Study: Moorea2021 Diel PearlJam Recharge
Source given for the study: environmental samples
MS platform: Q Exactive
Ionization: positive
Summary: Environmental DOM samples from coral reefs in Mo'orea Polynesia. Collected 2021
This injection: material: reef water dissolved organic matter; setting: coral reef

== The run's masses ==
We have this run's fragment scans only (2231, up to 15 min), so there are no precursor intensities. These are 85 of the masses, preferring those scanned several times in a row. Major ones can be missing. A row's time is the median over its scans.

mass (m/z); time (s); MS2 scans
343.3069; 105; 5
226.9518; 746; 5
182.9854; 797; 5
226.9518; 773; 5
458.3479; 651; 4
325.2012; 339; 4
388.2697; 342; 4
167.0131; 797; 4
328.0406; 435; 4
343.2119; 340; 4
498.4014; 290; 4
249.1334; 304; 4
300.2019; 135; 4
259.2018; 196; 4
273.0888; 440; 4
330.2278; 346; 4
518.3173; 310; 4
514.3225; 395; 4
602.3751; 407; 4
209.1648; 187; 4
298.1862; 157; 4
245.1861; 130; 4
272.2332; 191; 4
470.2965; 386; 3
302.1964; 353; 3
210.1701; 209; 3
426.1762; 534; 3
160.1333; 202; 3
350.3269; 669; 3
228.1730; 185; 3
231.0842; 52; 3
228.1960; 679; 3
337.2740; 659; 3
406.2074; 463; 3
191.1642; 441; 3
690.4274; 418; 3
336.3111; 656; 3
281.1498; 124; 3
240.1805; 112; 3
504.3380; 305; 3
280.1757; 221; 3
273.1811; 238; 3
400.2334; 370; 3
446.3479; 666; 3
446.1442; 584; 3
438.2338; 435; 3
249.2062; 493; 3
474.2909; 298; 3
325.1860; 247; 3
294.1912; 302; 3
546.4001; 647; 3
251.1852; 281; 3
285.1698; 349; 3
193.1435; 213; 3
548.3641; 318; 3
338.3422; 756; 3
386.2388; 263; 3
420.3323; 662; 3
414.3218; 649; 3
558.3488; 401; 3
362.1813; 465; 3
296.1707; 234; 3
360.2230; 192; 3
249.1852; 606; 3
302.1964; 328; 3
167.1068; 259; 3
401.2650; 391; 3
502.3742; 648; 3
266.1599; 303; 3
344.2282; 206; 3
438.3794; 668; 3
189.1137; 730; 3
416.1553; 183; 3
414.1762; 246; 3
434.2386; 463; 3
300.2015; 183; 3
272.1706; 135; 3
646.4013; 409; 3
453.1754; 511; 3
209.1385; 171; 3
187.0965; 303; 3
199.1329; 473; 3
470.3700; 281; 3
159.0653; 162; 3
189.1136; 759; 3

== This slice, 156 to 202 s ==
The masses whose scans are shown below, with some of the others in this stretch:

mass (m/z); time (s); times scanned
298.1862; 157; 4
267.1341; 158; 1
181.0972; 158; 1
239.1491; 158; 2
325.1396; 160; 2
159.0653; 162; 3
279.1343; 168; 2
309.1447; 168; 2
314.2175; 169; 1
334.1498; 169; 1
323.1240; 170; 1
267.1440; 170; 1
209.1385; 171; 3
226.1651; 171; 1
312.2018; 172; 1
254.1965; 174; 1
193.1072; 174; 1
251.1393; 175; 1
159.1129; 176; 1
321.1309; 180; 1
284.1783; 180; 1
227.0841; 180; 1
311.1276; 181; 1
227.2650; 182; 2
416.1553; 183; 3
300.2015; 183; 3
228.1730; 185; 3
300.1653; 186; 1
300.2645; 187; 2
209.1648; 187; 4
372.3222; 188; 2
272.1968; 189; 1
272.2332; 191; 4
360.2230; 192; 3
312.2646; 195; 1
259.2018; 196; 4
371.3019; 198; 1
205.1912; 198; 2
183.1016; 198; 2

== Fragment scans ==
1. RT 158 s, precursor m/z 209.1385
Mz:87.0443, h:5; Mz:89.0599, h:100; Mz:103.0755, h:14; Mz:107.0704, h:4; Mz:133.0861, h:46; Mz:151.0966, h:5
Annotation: Ion C9H21O5+, likely [M+H]+ of C9H20O5; structure open. Class: Organooxygen compounds.
Assigned peaks: 151.0966: C6H15O4+ (C3H6O lost); 133.0861: C6H13O3+ (C3H8O2 lost); 107.0704: C4H11O3+ (C5H10O2 lost); 103.0755: C5H11O2+ (C4H10O3 lost); 89.0599: C4H9O2+ (C5H12O3 lost); 87.0443: C4H7O2+
Chance of each structure for C9H20O5 [M+H]+: 2-[2-[2-(2-hydroxyethoxy)ethoxy]ethoxy]propan-1-ol, CC(CO)OCCOCCOCCO (in silico) (0.16); COCCOCCOCCOCCO (0.06); none of these (0.78)

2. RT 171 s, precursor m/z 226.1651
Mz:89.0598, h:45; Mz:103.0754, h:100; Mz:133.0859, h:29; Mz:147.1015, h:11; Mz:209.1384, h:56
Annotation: This mass peaks at the same time as that of scan 1, and together they fit one molecule, C9H20O5, as [M+H]+ there and [M+NH4]+ here. [M+NH4]+ of C9H20O5, probably COCCOCCOCCOCCO. Class: Organooxygen compounds.
Assigned peaks: 209.1384: C9H21O5+ (NH3 lost); 147.1015: C7H15O3+ (piece *CCOCCOCCOC); 133.0859: C6H13O3+; 103.0754: C5H11O2+ (piece *CCOCCOC); 89.0598: C4H9O2+
Chance of each structure for C9H20O5 [M+NH4]+: COCCOCCOCCOCCO (0.81); none of these (0.19)

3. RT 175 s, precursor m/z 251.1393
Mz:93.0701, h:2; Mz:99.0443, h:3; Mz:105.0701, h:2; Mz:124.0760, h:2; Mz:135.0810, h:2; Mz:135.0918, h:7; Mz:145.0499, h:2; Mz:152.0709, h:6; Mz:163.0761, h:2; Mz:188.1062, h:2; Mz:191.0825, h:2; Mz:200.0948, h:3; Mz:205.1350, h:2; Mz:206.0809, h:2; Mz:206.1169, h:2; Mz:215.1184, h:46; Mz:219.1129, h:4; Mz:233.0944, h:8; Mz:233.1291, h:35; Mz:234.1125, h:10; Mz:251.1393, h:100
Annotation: Ion C13H19N2O3+, likely [M+H]+ of C13H18N2O3; structure open.
Assigned peaks: 251.1393: C13H19N2O3+ (precursor); 234.1125: C13H16NO3+ (NH3 lost); 233.1291: C13H17N2O2+ (H2O lost); 219.1129: C12H15N2O2+ (CH4O lost); 215.1184: C13H15N2O+ (2 H2O lost); 206.1169: C12H16NO2+ (CH3NO lost); 206.0809: C11H12NO3+ (C2H7N lost); 191.0825: C10H11N2O2+ (C3H8O lost); 163.0761: C10H11O2+ (C3H8N2O lost); 152.0709: C8H10NO2+ (C5H9NO lost); 135.0918: C8H11N2+ (C5H8O3 lost); 135.0810: C9H11O+ (C4H8N2O2 lost); 124.0760: C7H10NO+ (C6H9NO2 lost); 105.0701: C8H9+ (C5H10N2O3 lost); 99.0443: C5H7O2+ (C8H12N2O lost); 93.0701: C7H9+ (C6H10N2O3 lost)

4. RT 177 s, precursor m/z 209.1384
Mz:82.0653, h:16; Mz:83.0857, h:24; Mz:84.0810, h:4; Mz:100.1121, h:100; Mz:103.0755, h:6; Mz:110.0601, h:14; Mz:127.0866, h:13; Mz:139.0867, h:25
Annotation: Comes out with scan 2, and the two masses fit one molecule, C9H20O5, as [M+NH4]+ there and [M+H]+ here. So this ion is probably C9H21O5+.

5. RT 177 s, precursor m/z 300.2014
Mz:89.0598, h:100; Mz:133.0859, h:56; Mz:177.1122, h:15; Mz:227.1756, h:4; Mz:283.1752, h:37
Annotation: C12H26O7, seen as [M+NH4]+; assigned to Hexaethylene glycol, OCCOCCOCCOCCOCCOCCO. Class: Organooxygen compounds.
Assigned peaks: 283.1752: C12H27O7+ (NH3 lost); 133.0859: C6H13O3+ (piece *CCOCCOCCO); 89.0598: C4H9O2+ (piece *CCOCCO)
Chance of each structure for C12H26O7 [M+NH4]+: Hexaethylene glycol, OCCOCCOCCOCCOCCOCCO (0.95); none of these (0.05)

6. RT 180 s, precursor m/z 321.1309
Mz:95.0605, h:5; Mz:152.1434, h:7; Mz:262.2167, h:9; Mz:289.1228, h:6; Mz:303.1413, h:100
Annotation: Elutes with scan 5, and the two masses fit one molecule, C12H26O7, as [M+NH4]+ there and [M+K]+ here. The ion is then C12H26KO7+.

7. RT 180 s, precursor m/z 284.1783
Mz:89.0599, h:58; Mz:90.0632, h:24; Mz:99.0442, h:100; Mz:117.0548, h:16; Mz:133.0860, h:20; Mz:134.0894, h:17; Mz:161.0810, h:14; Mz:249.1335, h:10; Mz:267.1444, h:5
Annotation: Ion formula probably C12H27O7+. What was isolated is the M+1 isotope of that ion.

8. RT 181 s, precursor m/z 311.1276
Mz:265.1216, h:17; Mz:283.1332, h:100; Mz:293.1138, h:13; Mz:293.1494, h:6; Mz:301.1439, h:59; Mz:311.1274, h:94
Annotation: Composition C19H19O4+; not identified further.
Assigned peaks: 311.1274: C19H19O4+ (precursor); 283.1332: C18H19O3+ (CO lost)

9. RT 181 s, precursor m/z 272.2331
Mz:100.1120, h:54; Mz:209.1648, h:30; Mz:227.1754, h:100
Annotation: Ion formula probably C14H30N3O2+. This scan alone may not settle the call.
Assigned peaks: 227.1754: C12H23N2O2+ (C2H7N lost); 209.1648: C12H21N2O+; 100.1120: C6H14N+ (C8H16N2O2 lost)

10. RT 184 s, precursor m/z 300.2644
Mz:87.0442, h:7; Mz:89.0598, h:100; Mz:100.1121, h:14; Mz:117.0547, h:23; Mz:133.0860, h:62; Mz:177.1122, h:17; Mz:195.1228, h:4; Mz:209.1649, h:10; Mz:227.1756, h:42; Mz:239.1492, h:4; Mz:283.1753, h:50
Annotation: Fragments with one fitting formula: 100.1121 C6H14N+, 89.0598 C4H9O2+, 87.0442 C4H7O2+. Commonly read as 89.0598 (polyethylene glycol unit), though other structures fit. No formula scored well. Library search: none.

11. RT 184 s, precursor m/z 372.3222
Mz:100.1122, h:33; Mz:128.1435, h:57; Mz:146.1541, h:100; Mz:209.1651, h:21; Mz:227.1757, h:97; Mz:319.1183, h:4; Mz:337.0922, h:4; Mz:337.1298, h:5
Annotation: Formula candidates: C20H42N3O3+, score 0.56. If right, neutral C20H41N3O3, [M+H]+. Assuming C20H42N3O3+: assigned product ions: 227.1757 C12H23N2O2+, 146.1541 C8H20NO+, 128.1435 C8H18N+, 100.1122 C6H14N+. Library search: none.

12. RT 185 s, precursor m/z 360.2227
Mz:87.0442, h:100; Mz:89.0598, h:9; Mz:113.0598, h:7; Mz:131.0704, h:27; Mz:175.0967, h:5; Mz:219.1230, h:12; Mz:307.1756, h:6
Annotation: Ion formula probably C14H34NO9+. Another ion of the same compound would help confirm this.
Assigned peaks: 307.1756: C14H27O7+ (2 H2O + NH3 lost); 175.0967: C8H15O4+; 131.0704: C6H11O3+; 113.0598: C6H9O2+; 89.0598: C4H9O2+; 87.0442: C4H7O2+

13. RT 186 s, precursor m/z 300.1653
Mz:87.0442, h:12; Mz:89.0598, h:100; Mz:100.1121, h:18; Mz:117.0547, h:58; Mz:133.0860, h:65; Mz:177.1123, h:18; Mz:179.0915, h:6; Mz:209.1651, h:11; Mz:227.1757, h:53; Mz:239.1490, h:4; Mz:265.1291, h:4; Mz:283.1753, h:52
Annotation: Fragments with one fitting formula: 133.0860 C6H13O3+, 100.1121 C6H14N+, 89.0598 C4H9O2+, 87.0442 C4H7O2+. Commonly read as 133.0860 (polyethylene glycol unit), 89.0598 (polyethylene glycol unit), though other structures fit. Formula candidates: C11H26NO8+, score 0.37. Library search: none.

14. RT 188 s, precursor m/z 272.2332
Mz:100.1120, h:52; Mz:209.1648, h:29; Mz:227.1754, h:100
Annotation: Ion formula probably C14H30N3O2+. This scan alone may not settle the call.
Assigned peaks: 227.1754: C12H23N2O2+ (C2H7N lost); 209.1648: C12H21N2O+; 100.1120: C6H14N+ (C8H16N2O2 lost)

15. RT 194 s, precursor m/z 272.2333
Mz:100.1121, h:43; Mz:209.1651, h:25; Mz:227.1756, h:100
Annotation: Ion formula probably C14H30N3O2+. This scan alone may not settle the call.
Assigned peaks: 227.1756: C12H23N2O2+ (C2H7N lost); 209.1651: C12H21N2O+; 100.1121: C6H14N+ (C8H16N2O2 lost)

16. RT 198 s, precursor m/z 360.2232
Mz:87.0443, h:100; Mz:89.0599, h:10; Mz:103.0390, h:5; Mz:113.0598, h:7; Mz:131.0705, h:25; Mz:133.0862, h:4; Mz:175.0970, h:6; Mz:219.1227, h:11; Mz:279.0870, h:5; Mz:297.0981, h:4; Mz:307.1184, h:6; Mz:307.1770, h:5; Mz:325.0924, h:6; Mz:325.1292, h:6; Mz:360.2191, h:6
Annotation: Fragments with one fitting formula: 131.0705 C6H11O3+, 113.0598 C6H9O2+, 89.0599 C4H9O2+, 87.0443 C4H7O2+. No formula scored well. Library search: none.

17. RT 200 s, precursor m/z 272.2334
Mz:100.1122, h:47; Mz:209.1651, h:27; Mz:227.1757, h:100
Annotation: Neutral losses: C2H7N to 227.1757. Formula candidates: C14H30N3O2+, score 0.84. If right, neutral C14H29N3O2, [M+H]+. Assuming C14H30N3O2+: fragment formulas: 227.1757 C12H23N2O2+, 209.1651 C12H21N2O+, 100.1122 C6H14N+. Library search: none.

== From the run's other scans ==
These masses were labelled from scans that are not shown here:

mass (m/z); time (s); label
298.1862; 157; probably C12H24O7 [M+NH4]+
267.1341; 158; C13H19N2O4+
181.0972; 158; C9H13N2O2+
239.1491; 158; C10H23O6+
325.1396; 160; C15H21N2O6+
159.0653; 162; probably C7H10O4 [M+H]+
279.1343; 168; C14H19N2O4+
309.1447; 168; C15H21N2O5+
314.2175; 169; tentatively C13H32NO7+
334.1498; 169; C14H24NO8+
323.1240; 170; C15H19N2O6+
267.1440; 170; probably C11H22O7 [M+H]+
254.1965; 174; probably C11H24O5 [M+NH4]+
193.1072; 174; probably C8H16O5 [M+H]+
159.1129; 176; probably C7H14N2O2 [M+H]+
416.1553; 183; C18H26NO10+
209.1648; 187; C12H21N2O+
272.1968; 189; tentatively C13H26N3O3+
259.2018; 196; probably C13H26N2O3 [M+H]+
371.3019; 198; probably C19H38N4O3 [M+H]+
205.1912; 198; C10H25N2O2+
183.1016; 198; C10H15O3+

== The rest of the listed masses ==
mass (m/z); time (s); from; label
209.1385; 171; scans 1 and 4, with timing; probably [M+H]+ of the molecule that gives 226.1651 (likely COCCOCCOCCOCCO), usually a lab contaminant
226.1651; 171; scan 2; likely COCCOCCOCCOCCO, C9H20O5 [M+NH4]+, usually a lab contaminant
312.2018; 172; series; likely an ethoxylated polymer, one of a series with steps of C2H4O
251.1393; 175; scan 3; probably C13H18N2O3 [M+H]+
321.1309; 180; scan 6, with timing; probably [M+K]+ of the molecule that gives 300.2015 (Hexaethylene glycol), usually a lab contaminant
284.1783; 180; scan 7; perhaps an isotope peak of C12H27O7+
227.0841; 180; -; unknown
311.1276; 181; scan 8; C19H19O4+
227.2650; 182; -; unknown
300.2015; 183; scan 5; Hexaethylene glycol, C12H26O7 [M+NH4]+, usually a lab contaminant
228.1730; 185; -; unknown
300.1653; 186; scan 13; unknown
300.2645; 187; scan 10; unknown
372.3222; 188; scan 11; unknown
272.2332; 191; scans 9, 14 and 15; tentatively C14H30N3O2+
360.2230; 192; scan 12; tentatively C14H34NO9+
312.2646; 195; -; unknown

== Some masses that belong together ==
- At 171 s, 2 masses probably come from one molecule, likely COCCOCCOCCOCCO (C9H20O5), usually a lab contaminant: 226.1651 [M+NH4]+ and 209.1385 [M+H]+.
- At 183 s, 2 masses probably come from one molecule, Hexaethylene glycol (C12H26O7), usually a lab contaminant: 300.2015 [M+NH4]+ and 321.1309 [M+K]+.